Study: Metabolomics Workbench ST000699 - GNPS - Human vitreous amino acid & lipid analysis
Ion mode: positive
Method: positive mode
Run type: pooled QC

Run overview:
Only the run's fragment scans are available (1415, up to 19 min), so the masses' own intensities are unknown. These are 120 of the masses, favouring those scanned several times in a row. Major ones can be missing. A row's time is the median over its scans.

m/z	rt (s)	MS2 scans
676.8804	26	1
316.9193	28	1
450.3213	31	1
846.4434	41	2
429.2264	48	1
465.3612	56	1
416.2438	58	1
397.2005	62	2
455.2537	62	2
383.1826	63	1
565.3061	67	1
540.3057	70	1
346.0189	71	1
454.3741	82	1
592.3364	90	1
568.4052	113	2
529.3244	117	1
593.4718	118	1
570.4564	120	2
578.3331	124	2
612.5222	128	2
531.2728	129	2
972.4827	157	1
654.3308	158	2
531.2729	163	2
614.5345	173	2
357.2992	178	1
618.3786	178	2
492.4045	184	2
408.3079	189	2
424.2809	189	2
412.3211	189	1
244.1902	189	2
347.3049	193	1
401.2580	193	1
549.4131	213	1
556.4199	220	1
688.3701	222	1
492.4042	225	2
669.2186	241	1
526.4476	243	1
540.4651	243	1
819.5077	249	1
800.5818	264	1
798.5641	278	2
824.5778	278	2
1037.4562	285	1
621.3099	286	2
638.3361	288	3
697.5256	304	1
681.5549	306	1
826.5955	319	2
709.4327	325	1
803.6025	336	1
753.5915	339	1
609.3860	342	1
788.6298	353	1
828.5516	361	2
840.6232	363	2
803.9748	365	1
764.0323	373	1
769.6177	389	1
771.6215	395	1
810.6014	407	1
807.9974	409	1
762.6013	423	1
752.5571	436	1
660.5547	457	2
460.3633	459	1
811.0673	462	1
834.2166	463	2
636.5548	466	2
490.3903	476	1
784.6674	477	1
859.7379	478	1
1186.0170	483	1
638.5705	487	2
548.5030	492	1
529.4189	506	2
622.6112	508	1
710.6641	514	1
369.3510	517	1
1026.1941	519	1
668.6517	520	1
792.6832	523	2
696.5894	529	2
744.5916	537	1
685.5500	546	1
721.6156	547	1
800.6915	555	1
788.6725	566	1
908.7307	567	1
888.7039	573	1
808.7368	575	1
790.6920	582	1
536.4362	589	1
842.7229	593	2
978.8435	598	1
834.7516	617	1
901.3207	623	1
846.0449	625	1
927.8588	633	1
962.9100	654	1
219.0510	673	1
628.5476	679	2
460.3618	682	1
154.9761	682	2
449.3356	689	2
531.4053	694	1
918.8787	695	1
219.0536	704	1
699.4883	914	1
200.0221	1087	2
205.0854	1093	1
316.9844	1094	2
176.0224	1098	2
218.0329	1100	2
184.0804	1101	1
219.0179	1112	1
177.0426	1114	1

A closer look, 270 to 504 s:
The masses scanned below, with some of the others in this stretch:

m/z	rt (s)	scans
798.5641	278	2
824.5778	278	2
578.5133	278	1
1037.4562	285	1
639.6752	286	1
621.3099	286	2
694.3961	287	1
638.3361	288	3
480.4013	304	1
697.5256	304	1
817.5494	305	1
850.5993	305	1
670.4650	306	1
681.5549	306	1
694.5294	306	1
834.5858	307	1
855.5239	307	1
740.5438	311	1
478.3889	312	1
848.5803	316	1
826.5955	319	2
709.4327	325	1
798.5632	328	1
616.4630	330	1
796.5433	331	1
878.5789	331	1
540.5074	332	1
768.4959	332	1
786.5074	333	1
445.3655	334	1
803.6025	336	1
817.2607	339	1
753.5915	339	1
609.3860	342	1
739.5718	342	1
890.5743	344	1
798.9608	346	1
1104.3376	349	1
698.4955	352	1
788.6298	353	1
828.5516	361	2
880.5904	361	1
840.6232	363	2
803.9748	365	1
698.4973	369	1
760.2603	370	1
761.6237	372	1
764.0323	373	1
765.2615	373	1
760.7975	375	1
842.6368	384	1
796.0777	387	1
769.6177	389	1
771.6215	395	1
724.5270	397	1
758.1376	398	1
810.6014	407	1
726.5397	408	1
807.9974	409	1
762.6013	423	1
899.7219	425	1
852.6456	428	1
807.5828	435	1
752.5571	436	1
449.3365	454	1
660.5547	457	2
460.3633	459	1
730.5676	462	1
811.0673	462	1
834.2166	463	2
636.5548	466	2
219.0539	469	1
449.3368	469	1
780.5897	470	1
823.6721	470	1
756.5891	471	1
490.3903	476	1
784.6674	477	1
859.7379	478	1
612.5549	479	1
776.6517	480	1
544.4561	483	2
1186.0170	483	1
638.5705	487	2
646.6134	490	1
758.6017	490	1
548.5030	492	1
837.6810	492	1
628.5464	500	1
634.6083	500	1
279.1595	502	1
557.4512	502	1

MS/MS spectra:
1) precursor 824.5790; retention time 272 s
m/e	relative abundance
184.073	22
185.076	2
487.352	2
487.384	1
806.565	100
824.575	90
Ion formula probably C46H83NO9P+.
Fragment ions: 824.575 = C46H83NO9P+ (precursor); 806.565 = C46H81NO8P+; 184.073 = C5H15NO4P+

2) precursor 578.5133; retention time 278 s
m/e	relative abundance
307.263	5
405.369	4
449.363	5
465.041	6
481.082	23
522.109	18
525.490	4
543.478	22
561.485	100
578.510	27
Ion C36H68NO4+, likely [M+NH4]+ of C36H64O4; structure open.
Fragment ions: 578.510 = C36H68NO4+ (precursor); 561.485 = C36H65O4+; 543.478 = C36H63O3+; 449.363 = C28H49O4+; 307.263 = C20H35O2+
Chance of each structure for C36H64O4 [M+NH4]+: CCCCCCC1C=CC(CCCCCCCC(=O)O)C(C=CCCCCCCCC(=O)O)C1CCCCCC (0.28); CCCCCC1C=CC(CCCCCCCCC(=O)O)C(CC=CCCCCCCCC(=O)O)C1CCCCC (0.12); CCCCCC=CCC1C(CCCCCC)C=CC(CCCCCCCC(=O)O)C1CCCCCCCC(=O)O (0.11); CCCCCCCCC1C=CC(CCCCCC(=O)O)C(CC=CCCCCC(=O)O)C1CCCCCCCC (0.04); CCCCCC=CC1C(CCCCC)C=CC(CCCCCCCCC(=O)O)C1CCCCCCCCC(=O)O (0.03); other (0.42)

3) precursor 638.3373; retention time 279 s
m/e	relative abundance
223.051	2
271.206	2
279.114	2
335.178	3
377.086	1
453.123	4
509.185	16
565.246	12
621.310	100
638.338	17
Ion formula probably C33H54NO7P2+.
Fragment ions: 638.338 = C33H54NO7P2+ (precursor); 621.310 = C33H51O7P2+; 565.246 = C29H43O7P2+; 509.185 = C25H35O7P2+
Chance of each structure for C33H50O7P2 [M+NH4]+: CC(C)(C)c1ccc(OP2OCC3(CO2)COP(=O)(Oc2ccc(C(C)(C)C)cc2C(C)(C)C)OC3)c(C(C)(C)C)c1 (0.30); other (0.70)

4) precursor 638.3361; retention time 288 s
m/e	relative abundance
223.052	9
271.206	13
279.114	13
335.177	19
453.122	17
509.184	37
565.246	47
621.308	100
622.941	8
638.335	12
Ion formula probably C33H54NO7P2+.
Fragment ions: 638.335 = C33H54NO7P2+ (precursor); 621.308 = C33H51O7P2+; 565.246 = C29H43O7P2+; 509.184 = C25H35O7P2+; 453.122 = C21H27O7P2+; 335.177 = C19H28O3P+; 279.114 = C15H20O3P+; 271.206 = C19H27O+; 223.052 = C11H12O3P+
Chance of each structure for C33H50O7P2 [M+NH4]+: CC(C)(C)c1ccc(OP2OCC3(CO2)COP(=O)(Oc2ccc(C(C)(C)C)cc2C(C)(C)C)OC3)c(C(C)(C)C)c1 (0.30); other (0.70)

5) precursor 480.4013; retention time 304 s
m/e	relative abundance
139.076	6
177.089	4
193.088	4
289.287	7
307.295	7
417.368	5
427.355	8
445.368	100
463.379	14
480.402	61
Ion C29H54NO4+, likely [M+NH4]+ of C29H50O4; structure open.
Fragment ions: 480.402 = C29H54NO4+ (precursor); 463.379 = C29H51O4+; 445.368 = C29H49O3+; 427.355 = C29H47O2+; 289.287 = C21H37+; 139.076 = C8H11O2+
Chance of each structure for C29H50O4 [M+NH4]+: Alpha-Tocospiro A, CC(=O)C1(O)C(C)=C(C)C(=O)C12CCC(C)(CCCC(C)CCCC(C)CCCC(C)C)O2 (0.19); CC1=C(C)C(=O)C2(CCC(C)(O)CCCC(C)CCCC(C)CCCC(C)C)OC2(C)C1=O (0.12); CC(=O)C12OC(C)(CCCC(C)CCCC(C)CCCC(C)C)CCC1(O)C(=O)C(C)=C2C (0.07); other (0.62)

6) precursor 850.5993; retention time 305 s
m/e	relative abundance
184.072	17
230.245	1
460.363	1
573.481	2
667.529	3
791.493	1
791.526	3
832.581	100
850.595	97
Likely the lipid PC 40:6;O (C48H84NO9P, [M+H]+).
Fragment ions: 850.595 = C48H85NO9P+ (precursor); 832.581 = C48H83NO8P+; 184.072 = C5H15NO4P+

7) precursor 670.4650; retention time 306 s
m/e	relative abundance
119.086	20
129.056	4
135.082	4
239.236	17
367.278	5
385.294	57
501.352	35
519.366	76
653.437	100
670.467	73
Ion formula probably C40H64NO7+.
Fragment ions: 670.467 = C40H64NO7+ (precursor); 653.437 = C40H61O7+; 519.366 = C31H51O6+; 385.294 = C22H41O5+; 239.236 = C16H31O+; 119.086 = C9H11+

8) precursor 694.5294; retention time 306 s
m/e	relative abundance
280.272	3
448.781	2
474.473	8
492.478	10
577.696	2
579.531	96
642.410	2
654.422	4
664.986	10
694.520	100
Reads as inorganic or metal-containing ion.

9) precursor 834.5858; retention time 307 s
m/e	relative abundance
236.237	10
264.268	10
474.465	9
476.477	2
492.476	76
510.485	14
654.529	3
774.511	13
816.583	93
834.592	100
A weak lead: Hex2Cer 32:1;O2, C44H83NO13, [M+H]+.
Fragment ions: 834.592 = C44H84NO13+ (precursor); 816.583 = C44H82NO12+; 774.511 = C41H74O13+•; 510.485 = C32H64NO3+; 492.476 = C32H62NO2+; 474.465 = C32H60NO+; 264.268 = C18H34N+; 236.237 = C16H30N+

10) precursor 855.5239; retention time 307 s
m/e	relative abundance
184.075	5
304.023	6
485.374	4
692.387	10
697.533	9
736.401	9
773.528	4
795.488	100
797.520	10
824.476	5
Ion formula C44H80KO13+; adduct and structure open. This ion alone may not settle the call.

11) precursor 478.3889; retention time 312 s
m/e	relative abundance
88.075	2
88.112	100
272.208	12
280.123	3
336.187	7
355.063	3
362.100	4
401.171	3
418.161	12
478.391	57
By mass alone: 88.112 C5H14N+. Ranked ion formulas (unconfirmed): C29H52NO4+, score 0.47. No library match.

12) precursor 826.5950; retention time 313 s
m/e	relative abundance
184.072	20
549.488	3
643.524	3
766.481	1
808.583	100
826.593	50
Ion C46H85NO9P+, likely [M+H]+ of C46H84NO9P; structure open.
Fragment ions: 826.593 = C46H85NO9P+ (precursor); 808.583 = C46H83NO8P+

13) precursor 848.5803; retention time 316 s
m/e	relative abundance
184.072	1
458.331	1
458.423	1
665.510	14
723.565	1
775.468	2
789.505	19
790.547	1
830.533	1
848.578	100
Comes out with scan 12, and together they fit one molecule, C46H84NO9P, as [M+H]+ there and [M+Na]+ here. Likely the lipid PC 38:4;O (C46H84NO9P, [M+Na]+).
Fragment ions: 848.578 = C46H84NNaO9P+ (precursor); 789.505 = C43H75NaO9P+

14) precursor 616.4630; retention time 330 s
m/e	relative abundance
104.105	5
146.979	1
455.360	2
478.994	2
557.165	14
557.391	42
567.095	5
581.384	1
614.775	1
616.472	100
Likely the lipid LPC O-24:0 (C32H68NO6P, [M+Na]+).
Fragment ions: 616.472 = C32H68NNaO6P+ (precursor); 557.391 = C29H59NaO6P+; 455.360 = C25H53NaO3P+

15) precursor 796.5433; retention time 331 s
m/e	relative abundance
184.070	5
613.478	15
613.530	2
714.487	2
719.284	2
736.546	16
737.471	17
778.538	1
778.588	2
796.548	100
Likely the lipid PC 34:2;O (C42H80NO9P, [M+Na]+).
Fragment ions: 796.548 = C42H80NNaO9P+ (precursor); 778.538 = C42H78NNaO8P+; 737.471 = C39H71NaO9P+

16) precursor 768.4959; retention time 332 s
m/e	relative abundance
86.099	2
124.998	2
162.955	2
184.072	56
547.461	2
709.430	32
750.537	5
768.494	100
Ion formula probably C45H71NO7P+. This ion alone may not settle the call.
Fragment ions: 768.494 = C45H71NO7P+ (precursor); 184.072 = C5H15NO4P+

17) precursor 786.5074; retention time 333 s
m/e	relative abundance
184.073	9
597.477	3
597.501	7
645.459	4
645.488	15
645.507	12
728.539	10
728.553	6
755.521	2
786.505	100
Ion formula probably C45H73NO8P+.

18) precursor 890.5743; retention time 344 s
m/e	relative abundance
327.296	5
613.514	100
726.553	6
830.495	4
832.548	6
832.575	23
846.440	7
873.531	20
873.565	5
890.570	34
Ion formula C46H85NO13P+; adduct and structure open. This scan alone may not settle the call.
Fragment ions: 890.570 = C46H85NO13P+ (precursor); 726.553 = C41H76NO9+

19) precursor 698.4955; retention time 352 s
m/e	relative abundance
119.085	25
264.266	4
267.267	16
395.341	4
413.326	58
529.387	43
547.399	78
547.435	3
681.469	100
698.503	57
Ion formula probably C42H68NO7+.
Fragment ions: 698.503 = C42H68NO7+ (precursor); 681.469 = C42H65O7+; 547.399 = C33H55O6+; 529.387 = C33H53O5+; 413.326 = C24H45O5+; 267.267 = C18H35O+; 119.085 = C9H11+
Chance of each structure for C42H64O7 [M+NH4]+: CCCCCCCCCCCCCCCCCC(=O)OCC(O)C1OC(c2ccc(C)c(C)c2)OC2COC(c3ccc(C)c(C)c3)OC21 (0.23); other (0.77)

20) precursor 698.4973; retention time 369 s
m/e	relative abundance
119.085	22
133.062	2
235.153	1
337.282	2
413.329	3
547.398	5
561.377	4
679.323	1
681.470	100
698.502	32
Ion formula probably C42H68NO7+.
Fragment ions: 698.502 = C42H68NO7+ (precursor); 681.470 = C42H65O7+; 547.398 = C33H55O6+; 119.085 = C9H11+
Chance of each structure for C42H64O7 [M+NH4]+: CCCCCCCCCCCCCCCCCC(=O)OCC(O)C1OC(c2ccc(C)c(C)c2)OC2COC(c3ccc(C)c(C)c3)OC21 (0.14); other (0.86)

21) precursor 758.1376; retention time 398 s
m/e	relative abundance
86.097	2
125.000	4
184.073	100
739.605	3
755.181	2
Ranked ion formulas (unconfirmed): C23H37NO25P+, score 0.11. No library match.

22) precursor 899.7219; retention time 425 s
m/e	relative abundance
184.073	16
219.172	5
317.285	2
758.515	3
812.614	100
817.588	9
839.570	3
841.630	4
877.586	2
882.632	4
Ion formula probably C51H100N2O8P+.
Fragment ions: 812.614 = C46H87NO8P+; 184.073 = C5H15NO4P+

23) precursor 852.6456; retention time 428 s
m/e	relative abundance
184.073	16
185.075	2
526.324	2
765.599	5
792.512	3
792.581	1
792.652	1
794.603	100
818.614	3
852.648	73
Ion C49H91NO8P+, likely [M+H]+ of C49H90NO8P; structure open.
Fragment ions: 852.648 = C49H91NO8P+ (precursor); 794.603 = C46H85NO7P+; 184.073 = C5H15NO4P+

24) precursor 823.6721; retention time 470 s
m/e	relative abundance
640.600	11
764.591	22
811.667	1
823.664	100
Ion formula C46H93N2NaO6P+; adduct and structure open. Likely class: Sphingolipids.
Fragment ions: 823.664 = C46H93N2NaO6P+ (precursor); 764.591 = C43H84NNaO6P+

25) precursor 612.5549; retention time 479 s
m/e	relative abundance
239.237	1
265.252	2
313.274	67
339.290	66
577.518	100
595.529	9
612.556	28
DG 16:0_18:1, C37H70O5, [M+NH4]+; diacylglycerol by its class-specific fragments.
Fragment ions: 612.556 = C37H74NO5+ (precursor); 595.529 = C37H71O5+; 577.518 = C37H69O4+; 339.290 = C21H39O3+; 313.274 = C19H37O3+

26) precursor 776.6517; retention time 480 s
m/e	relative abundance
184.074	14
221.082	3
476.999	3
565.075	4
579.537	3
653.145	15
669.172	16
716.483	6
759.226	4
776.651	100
Lipid: PC O-36:0 (C44H90NO7P, [M+H]+).
Fragment ions: 776.651 = C44H91NO7P+ (precursor); 579.537 = C37H71O4+; 184.074 = C5H15NO4P+

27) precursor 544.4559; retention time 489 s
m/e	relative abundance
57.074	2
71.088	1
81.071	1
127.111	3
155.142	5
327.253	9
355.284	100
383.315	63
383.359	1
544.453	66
Ranked ion formulas (unconfirmed): C31H62NO6+, score 0.88. Assuming C31H62NO6+: fragment formulas: 383.315 C23H43O4+, 355.284 C21H39O4+, 327.253 C19H35O4+, 155.142 C10H19O+. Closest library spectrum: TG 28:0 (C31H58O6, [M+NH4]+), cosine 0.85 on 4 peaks; too weak to name it.

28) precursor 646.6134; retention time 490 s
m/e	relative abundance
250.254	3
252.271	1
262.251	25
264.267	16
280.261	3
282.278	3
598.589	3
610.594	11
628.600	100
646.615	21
Ion C42H80NO3+, likely [M+H]+ of C42H79NO3; structure open. Likely class: Sphingolipids.
Fragment ions: 646.615 = C42H80NO3+ (precursor); 628.600 = C42H78NO2+; 610.594 = C42H76NO+; 264.267 = C18H34N+; 262.251 = C18H32N+

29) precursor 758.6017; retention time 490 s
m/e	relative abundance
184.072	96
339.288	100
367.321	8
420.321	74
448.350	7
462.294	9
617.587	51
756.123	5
Ion formula C43H85NO7P+; adduct and structure open. Likely class: Glycerophospholipids.
Fragment ions: 617.587 = C41H77O3+; 420.321 = C22H47NO4P+; 367.321 = C23H43O3+; 339.288 = C21H39O3+

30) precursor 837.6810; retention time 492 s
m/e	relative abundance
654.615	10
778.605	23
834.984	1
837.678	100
Lipid SM 42:1;O2 (C47H95N2O6P, [M+Na]+); chains and positions are not fixed.
Fragment ions: 837.678 = C47H95N2NaO6P+ (precursor); 778.605 = C44H86NNaO6P+

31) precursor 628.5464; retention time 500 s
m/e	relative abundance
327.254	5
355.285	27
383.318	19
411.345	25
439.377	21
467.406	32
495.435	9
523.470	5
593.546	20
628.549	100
Ion formula C37H74NO6+; adduct and structure open. Likely class: Glycerolipids.
Fragment ions: 628.549 = C37H74NO6+ (precursor); 523.470 = C33H63O4+; 439.377 = C27H51O4+; 411.345 = C25H47O4+; 383.318 = C23H43O4+; 355.285 = C21H39O4+; 327.254 = C19H35O4+

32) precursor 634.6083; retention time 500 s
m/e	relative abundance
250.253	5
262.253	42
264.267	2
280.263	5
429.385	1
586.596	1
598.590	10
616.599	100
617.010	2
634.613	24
Ion C41H80NO3+, likely [M+H]+ of C41H79NO3; structure open.
Fragment ions: 634.613 = C41H80NO3+ (precursor); 616.599 = C41H78NO2+; 598.590 = C41H76NO+; 280.263 = C18H34NO+; 262.253 = C18H32N+; 250.253 = C17H32N+

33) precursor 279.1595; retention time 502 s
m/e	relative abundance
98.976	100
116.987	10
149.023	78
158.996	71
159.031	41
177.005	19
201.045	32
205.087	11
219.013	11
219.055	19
Reads as calcium adduct ion (CaC10H27N2O4+).

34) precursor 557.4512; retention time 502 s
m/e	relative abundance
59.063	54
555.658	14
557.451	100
Ion formula C31H61N2O6+; adduct and structure open. This ion alone may not settle the call.

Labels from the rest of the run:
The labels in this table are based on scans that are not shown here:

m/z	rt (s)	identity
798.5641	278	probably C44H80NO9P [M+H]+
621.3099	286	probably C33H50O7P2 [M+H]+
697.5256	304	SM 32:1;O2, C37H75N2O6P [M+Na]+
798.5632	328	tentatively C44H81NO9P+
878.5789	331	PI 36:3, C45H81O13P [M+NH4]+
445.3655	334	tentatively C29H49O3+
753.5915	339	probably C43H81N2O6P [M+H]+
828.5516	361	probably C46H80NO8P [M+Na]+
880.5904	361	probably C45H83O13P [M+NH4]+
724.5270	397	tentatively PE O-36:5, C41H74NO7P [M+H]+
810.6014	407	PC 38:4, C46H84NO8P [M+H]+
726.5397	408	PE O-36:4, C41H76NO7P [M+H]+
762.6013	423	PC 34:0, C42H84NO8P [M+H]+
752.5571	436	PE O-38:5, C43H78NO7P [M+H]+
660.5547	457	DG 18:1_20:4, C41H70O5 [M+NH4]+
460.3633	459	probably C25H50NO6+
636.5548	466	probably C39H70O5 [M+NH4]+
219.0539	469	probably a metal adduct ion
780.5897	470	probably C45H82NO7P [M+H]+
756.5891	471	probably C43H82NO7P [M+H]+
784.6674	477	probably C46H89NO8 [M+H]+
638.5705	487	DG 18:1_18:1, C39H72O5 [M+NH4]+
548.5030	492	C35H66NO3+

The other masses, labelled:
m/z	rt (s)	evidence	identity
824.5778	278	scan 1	tentatively C46H83NO9P+
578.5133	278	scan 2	probably C36H64O4 [M+NH4]+
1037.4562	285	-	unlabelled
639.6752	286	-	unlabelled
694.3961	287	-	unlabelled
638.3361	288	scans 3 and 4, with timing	probably [M+NH4]+ of the molecule that gives 621.3099 (C33H50O7P2)
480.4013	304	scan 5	probably C29H50O4 [M+NH4]+
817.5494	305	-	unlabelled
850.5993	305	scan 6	likely PC 40:6;O, C48H84NO9P [M+H]+
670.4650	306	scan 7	tentatively C40H64NO7+
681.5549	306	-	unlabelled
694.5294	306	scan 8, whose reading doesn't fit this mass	unlabelled
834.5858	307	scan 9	tentatively Hex2Cer 32:1;O2, C44H83NO13 [M+H]+
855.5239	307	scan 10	probably C44H80KO13+
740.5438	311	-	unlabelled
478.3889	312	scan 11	unlabelled
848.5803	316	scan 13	likely PC 38:4;O, C46H84NO9P [M+Na]+
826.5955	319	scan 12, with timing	probably [M+H]+ of the molecule that gives 848.5803 (likely PC 38:4;O)
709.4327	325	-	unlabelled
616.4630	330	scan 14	likely LPC O-24:0, C32H68NO6P [M+Na]+
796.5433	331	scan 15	likely PC 34:2;O, C42H80NO9P [M+Na]+
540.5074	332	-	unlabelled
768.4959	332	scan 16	tentatively C45H71NO7P+
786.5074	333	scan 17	tentatively C45H73NO8P+
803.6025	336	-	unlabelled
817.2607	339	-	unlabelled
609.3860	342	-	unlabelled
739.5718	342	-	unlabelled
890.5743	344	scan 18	probably C46H85NO13P+
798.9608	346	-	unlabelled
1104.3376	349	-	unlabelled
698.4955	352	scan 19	tentatively C42H68NO7+
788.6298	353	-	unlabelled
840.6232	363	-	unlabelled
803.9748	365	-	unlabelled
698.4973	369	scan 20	tentatively C42H68NO7+
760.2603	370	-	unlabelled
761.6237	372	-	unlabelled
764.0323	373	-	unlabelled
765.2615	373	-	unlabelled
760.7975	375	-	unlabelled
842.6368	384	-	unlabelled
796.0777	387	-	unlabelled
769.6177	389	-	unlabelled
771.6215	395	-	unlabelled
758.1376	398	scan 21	unlabelled
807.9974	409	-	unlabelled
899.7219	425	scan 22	tentatively C51H100N2O8P+
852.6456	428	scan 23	probably C49H90NO8P [M+H]+
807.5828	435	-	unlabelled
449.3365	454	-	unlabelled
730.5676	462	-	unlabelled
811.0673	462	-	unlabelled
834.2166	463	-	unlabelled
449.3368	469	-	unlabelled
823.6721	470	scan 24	C46H93N2NaO6P+
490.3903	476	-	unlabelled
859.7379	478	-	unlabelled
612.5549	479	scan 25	DG 16:0_18:1, C37H70O5 [M+NH4]+
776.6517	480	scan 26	PC O-36:0, C44H90NO7P [M+H]+
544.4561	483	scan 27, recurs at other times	unlabelled (perhaps background, or a peak's tail)
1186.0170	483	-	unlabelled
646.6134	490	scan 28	probably C42H79NO3 [M+H]+
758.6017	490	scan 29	C43H85NO7P+
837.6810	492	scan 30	SM 42:1;O2, C47H95N2O6P [M+Na]+
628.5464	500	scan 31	C37H74NO6+
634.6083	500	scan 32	probably C41H79NO3 [M+H]+
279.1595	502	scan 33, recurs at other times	probably a calcium adduct ion (perhaps background, or a peak's tail)
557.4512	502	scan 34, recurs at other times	probably C31H61N2O6+ (perhaps background, or a peak's tail)

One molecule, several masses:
- At 286 s, 2 masses probably come from one molecule, C33H50O7P2: 621.3099 [M+H]+ and 638.3361 [M+NH4]+.
- At 316 s, 2 masses probably come from one molecule, likely PC 38:4;O (C46H84NO9P): 848.5803 [M+Na]+ and 826.5955 [M+H]+.